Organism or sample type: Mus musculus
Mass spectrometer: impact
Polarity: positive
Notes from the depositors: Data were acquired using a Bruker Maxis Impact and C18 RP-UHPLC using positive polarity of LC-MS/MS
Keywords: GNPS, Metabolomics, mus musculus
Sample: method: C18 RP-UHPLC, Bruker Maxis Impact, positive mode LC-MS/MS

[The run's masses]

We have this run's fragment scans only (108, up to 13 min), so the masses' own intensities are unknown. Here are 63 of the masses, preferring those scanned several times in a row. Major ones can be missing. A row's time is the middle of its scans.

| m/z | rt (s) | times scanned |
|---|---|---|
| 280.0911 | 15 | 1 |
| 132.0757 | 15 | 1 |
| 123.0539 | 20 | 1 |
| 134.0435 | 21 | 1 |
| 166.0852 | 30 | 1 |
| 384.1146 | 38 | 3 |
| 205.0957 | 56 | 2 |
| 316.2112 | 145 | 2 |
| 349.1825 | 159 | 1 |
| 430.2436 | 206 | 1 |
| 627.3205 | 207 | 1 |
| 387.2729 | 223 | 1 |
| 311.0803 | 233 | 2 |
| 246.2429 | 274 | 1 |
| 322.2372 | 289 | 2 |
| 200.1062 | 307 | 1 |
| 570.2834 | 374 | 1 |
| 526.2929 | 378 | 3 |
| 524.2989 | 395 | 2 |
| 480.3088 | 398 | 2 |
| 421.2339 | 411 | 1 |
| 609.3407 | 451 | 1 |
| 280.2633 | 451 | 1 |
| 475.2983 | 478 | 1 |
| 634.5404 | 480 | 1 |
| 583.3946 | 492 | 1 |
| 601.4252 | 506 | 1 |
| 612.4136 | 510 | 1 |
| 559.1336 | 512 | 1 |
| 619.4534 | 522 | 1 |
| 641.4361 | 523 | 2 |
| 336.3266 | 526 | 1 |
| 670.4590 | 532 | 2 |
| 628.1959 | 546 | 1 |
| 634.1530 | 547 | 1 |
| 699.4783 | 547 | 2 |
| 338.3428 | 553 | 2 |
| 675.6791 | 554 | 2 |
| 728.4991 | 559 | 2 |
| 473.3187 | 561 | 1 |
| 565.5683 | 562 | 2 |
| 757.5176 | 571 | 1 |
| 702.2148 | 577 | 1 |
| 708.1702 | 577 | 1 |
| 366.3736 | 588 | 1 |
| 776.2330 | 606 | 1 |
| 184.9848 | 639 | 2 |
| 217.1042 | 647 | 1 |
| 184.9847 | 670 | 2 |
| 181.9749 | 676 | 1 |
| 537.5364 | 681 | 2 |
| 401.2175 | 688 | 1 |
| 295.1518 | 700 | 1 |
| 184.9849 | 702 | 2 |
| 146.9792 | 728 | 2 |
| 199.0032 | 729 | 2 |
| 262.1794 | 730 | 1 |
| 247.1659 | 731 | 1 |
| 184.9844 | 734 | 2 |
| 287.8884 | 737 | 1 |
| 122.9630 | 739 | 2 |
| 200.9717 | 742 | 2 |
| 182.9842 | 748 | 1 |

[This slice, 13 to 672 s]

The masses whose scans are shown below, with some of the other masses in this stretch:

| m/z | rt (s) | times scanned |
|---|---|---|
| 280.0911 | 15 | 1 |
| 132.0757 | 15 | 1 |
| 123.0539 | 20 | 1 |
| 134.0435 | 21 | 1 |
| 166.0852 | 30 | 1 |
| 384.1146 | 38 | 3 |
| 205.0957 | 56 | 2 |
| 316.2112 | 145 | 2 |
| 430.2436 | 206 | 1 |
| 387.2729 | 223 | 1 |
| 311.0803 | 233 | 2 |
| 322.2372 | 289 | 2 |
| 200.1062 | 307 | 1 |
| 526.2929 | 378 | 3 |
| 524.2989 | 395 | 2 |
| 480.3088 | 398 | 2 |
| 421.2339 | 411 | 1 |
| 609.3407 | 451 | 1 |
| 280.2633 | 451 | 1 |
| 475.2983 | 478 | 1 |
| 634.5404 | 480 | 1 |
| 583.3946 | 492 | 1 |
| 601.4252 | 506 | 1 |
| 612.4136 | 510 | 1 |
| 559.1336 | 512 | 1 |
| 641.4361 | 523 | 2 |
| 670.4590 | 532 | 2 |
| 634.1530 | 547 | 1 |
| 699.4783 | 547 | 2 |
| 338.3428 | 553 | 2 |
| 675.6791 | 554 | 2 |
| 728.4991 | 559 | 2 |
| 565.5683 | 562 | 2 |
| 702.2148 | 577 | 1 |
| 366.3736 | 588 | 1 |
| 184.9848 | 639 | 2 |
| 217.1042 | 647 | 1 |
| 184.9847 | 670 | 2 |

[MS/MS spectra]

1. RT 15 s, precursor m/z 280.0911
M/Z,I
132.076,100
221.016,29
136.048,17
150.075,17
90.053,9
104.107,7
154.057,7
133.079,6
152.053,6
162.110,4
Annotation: The ion is C8H20NNaO6P+. A better scan would help confirm this. Some main peaks are unassigned, so the spectrum may be mixed.

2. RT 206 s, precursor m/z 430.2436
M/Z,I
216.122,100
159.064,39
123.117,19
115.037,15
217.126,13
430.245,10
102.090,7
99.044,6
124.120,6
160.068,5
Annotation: Likely COC(=O)CCC(=O)OCCN1C(C)(C)CC(OC(=O)CCC(=O)OC)CC1(C)C (C21H35NO8, [M+H]+). Likely class: Carboxylic acids and derivatives.
Fragment ions:
  430.245 C21H36NO8+ precursor
  216.122 C10H18NO4+
  159.064 C7H11O4+
  123.117 C9H15+
  115.037 C5H7O3+
  102.090 C5H12NO+
  99.044 C5H7O2+
Ranked candidates for C21H35NO8 [M+H]+:
  COC(=O)CCC(=O)OCCN1C(C)(C)CC(OC(=O)CCC(=O)OC)CC1(C)C 78%
  none of these 22%

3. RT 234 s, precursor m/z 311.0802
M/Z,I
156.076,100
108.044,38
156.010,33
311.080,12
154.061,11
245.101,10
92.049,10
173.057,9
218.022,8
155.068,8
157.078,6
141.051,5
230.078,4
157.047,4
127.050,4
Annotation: Likely Sulfadimethoxine, COc1cc(NS(=O)(=O)c2ccc(N)cc2)nc(OC)n1 (C12H14N4O4S, [M+H]+). Likely class: Benzene and substituted derivatives.
Fragment ions:
  311.080 C12H15N4O4S+ precursor
  245.101 C12H13N4O2+ (loss of H2O2S)
  218.022 C6H8N3O4S+ (loss of C6H7N)
  173.057 C6H9N2O4+ (loss of C6H6N2S)
  156.076 C6H10N3O2+ (loss of C6H5NO2S)
  156.010 C6H6NO2S+ (loss of C6H9N3O2)
  154.061 C6H8N3O2+ (loss of C6H7NO2S)
  127.050 C5H7N2O2+ (loss of C7H8N2O2S)
  108.044 C6H6NO+
  92.049 C6H6N+
Ranked candidates for C12H14N4O4S [M+H]+:
  Sulfadimethoxine, COc1cc(NS(=O)(=O)c2ccc(N)cc2)nc(OC)n1 78%
  sulphamoprine, COc1cc(OC)nc(NS(=O)(=O)c2ccc(N)cc2)n1 9%
  Sulfadoxine, COc1ncnc(NS(=O)(=O)c2ccc(N)cc2)c1OC 5%
  none of these 8%

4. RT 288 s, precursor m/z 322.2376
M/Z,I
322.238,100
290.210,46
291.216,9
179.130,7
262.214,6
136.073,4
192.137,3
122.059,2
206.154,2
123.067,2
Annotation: Tentatively methyl 12-(5-hydroxy-6-methyl-2-pyridinyl)dodecanoate, COC(=O)CCCCCCCCCCCc1ccc(O)c(C)n1 or a related isomer (C19H31NO3, [M+H]+).
Fragment ions:
  322.238 C19H32NO3+ precursor
  290.210 C18H28NO2+ (loss of CH4O)
  262.214 C17H28NO+ (loss of C2H4O2)
  206.154 C13H20NO+ (loss of C6H12O2)
  192.137 C12H18NO+ (loss of C7H14O2)
  122.059 C7H8NO+
Ranked candidates for C19H31NO3 [M+H]+:
  methyl 12-(5-hydroxy-6-methyl-2-pyridinyl)dodecanoate, COC(=O)CCCCCCCCCCCc1ccc(O)c(C)n1 27%
  none of these 73%

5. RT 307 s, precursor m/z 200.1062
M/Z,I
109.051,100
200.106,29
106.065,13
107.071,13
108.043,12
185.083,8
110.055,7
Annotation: Tentatively 3-(4-methylanilino)phenol, Cc1ccc(Nc2cccc(O)c2)cc1 or a related isomer (C13H13NO, [M+H]+).
Fragment ions:
  200.106 C13H14NO+ precursor
  108.043 C6H6NO+ (loss of C7H8)
  106.065 C7H8N+ (loss of C6H6O)

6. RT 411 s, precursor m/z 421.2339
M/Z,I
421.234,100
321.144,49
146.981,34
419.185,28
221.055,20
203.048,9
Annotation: Ion C18H39NaO7P+, likely [M+Na]+ of C18H39O7P; structure open. Likely class: Organic phosphoric acids and derivatives. A better scan would help confirm this.
Fragment ions:
  421.234 C18H39NaO7P+ precursor
  321.144 C12H27NaO6P+ (loss of C6H12O)
  146.981 C2H5NaO4P+
Ranked candidates for C18H39O7P [M+Na]+:
  Tri(butoxyethyl)phosphate, CCCCOCCOP(=O)(OCCOCCCC)OCCOCCCC 16%
  none of these 84%

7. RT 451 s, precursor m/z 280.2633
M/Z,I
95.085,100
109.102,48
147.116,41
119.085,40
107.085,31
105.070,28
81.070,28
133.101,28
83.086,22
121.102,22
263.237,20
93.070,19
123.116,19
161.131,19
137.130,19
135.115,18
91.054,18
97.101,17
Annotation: Probably FA 18:2 amide, C18H33NO, as [M+H]+.
Fragment ions:
  263.237 C18H31O+ (loss of NH3)
  147.116 C11H15+
  137.130 C10H17+ (loss of C8H17NO)
  135.115 C10H15+ (loss of C8H19NO)
  133.101 C10H13+
  123.116 C9H15+ (loss of C9H19NO)
  121.102 C9H13+ (loss of C9H21NO)
  119.085 C9H11+
  109.102 C8H13+ (loss of C10H21NO)
  107.085 C8H11+ (loss of C10H23NO)
  105.070 C8H9+
  97.101 C7H13+ (loss of C11H21NO)
  95.085 C7H11+ (loss of C11H23NO)
  93.070 C7H9+ (loss of C11H25NO)
  91.054 C7H7+
  83.086 C6H11+ (loss of C12H23NO)
  81.070 C6H9+ (loss of C12H25NO)

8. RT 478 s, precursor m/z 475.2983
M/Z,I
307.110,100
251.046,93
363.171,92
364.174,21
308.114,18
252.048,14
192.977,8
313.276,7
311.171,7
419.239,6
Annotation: Ion C28H44O4P+, likely [M+H]+ of C28H43O4P; structure open. Likely class: Organic phosphoric acids and derivatives.
Fragment ions:
  363.171 C20H28O4P+ (loss of C8H16)
  307.110 C16H20O4P+ (loss of C12H24)

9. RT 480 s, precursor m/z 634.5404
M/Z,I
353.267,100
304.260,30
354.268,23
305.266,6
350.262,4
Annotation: Tentative composition C37H73NNaO5+. This ion alone may not settle the call.
Fragment ions:
  350.262 C19H37NNaO3+

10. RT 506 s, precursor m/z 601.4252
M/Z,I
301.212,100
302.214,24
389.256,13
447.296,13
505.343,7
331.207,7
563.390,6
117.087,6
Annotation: Tentative composition C40H57O4+. A better scan would help confirm this.
Fragment ions:
  505.343 C37H45O+
  331.207 C24H27O+
  301.212 C20H29O2+

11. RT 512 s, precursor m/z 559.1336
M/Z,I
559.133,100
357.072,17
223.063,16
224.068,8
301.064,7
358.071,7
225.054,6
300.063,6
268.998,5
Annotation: Likely siloxane background ion. A better scan would help confirm this.

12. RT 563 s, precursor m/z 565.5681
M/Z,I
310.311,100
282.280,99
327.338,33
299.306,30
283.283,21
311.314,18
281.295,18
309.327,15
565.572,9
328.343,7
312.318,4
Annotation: Likely N-[2-(hexadecanoylamino)ethyl]octadecanamide, CCCCCCCCCCCCCCCCCC(=O)NCCNC(=O)CCCCCCCCCCCCCCC or a close isomer (C36H72N2O2, [M+H]+).
Fragment ions:
  327.338 C20H43N2O+
  310.311 C20H40NO+
  309.327 C20H41N2+
  299.306 C18H39N2O+
  282.280 C18H36NO+
  281.295 C18H37N2+

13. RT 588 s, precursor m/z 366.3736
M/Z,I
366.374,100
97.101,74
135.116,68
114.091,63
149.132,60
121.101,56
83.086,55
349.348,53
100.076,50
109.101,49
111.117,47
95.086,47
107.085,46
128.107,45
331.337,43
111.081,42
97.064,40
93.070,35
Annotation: Tentatively the lipid FA 24:1 amide (C24H47NO, [M+H]+).
Fragment ions:
  366.374 C24H48NO+ precursor
  349.348 C24H45O+ (loss of NH3)
  331.337 C24H43+ (loss of H2O + NH3)
  149.132 C11H17+
  135.116 C10H15+
  128.107 C7H14NO+
  121.101 C9H13+
  114.091 C6H12NO+
  111.117 C8H15+
  111.081 C7H11O+
  109.101 C8H13+
  107.085 C8H11+
  100.076 C5H10NO+
  97.101 C7H13+
  97.064 C6H9O+
  95.086 C7H11+
  93.070 C7H9+
  83.086 C6H11+

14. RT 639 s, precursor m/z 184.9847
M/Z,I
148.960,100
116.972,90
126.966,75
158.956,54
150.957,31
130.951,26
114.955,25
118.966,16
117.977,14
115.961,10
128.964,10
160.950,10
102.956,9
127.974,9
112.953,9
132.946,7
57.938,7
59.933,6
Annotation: Likely inorganic or metal-containing ion.

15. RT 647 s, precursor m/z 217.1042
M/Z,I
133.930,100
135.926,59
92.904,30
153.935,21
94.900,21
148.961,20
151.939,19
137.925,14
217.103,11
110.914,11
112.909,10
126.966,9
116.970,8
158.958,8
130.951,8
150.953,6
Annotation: Likely inorganic or metal-containing ion.

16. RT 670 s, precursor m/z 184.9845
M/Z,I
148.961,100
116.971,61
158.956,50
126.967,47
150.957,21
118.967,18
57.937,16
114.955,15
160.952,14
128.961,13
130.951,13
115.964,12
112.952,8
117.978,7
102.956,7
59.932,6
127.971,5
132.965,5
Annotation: Likely inorganic or metal-containing ion.

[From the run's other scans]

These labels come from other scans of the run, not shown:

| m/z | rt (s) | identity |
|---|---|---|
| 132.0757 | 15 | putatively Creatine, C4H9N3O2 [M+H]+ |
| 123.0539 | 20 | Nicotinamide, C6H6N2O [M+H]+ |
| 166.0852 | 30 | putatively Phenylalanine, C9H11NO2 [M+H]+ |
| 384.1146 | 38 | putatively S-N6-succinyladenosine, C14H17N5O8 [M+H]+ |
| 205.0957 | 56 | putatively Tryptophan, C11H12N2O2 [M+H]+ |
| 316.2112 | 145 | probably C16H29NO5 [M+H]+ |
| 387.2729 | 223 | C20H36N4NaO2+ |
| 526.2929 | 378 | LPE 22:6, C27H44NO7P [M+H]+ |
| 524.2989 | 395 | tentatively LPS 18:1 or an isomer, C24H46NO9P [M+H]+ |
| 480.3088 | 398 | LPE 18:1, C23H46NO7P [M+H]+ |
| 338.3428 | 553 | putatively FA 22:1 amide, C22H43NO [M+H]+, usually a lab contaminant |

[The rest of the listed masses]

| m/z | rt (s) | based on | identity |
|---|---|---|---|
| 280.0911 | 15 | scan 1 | probably C8H20NNaO6P+ (the spectrum may be mixed) |
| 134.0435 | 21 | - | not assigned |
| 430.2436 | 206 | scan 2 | likely COC(=O)CCC(=O)OCCN1C(C)(C)CC(OC(=O)CCC(=O)OC)CC1(C)C, C21H35NO8 [M+H]+, usually a lab contaminant |
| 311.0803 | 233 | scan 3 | likely Sulfadimethoxine, C12H14N4O4S [M+H]+, often an added standard |
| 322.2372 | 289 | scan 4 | tentatively methyl 12-(5-hydroxy-6-methyl-2-pyridinyl)dodecanoate or an isomer, C19H31NO3 [M+H]+ |
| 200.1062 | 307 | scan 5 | tentatively 3-(4-methylanilino)phenol or an isomer, C13H13NO [M+H]+ |
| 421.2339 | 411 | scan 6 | probably C18H39O7P [M+Na]+ |
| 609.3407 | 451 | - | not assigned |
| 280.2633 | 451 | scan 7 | likely FA 18:2 amide, C18H33NO [M+H]+ |
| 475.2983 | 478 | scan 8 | probably C28H43O4P [M+H]+ |
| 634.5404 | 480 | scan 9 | tentatively C37H73NNaO5+ |
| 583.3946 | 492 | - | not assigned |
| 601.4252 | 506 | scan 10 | tentatively C40H57O4+ |
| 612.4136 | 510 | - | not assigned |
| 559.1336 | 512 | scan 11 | probably a siloxane background ion |
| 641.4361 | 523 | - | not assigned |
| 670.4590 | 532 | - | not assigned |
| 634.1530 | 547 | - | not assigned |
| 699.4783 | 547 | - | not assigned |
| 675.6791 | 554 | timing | probably [2M+H]+ of the molecule that gives 338.3428 (putatively FA 22:1 amide), usually a lab contaminant |
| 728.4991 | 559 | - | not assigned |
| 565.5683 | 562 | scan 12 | likely N-[2-(hexadecanoylamino)ethyl]octadecanamide or an isomer, C36H72N2O2 [M+H]+, usually a lab contaminant |
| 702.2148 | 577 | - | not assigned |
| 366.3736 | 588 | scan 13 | tentatively FA 24:1 amide, C24H47NO [M+H]+, usually a lab contaminant |
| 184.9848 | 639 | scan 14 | probably an inorganic or metal-containing ion |
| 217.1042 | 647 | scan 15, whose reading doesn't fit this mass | not assigned |
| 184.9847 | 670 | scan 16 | probably an inorganic or metal-containing ion |

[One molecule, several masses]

- At 553 s, 2 masses probably come from one molecule, putatively FA 22:1 amide (C22H43NO), usually a lab contaminant: 338.3428 [M+H]+ and 675.6791 [2M+H]+.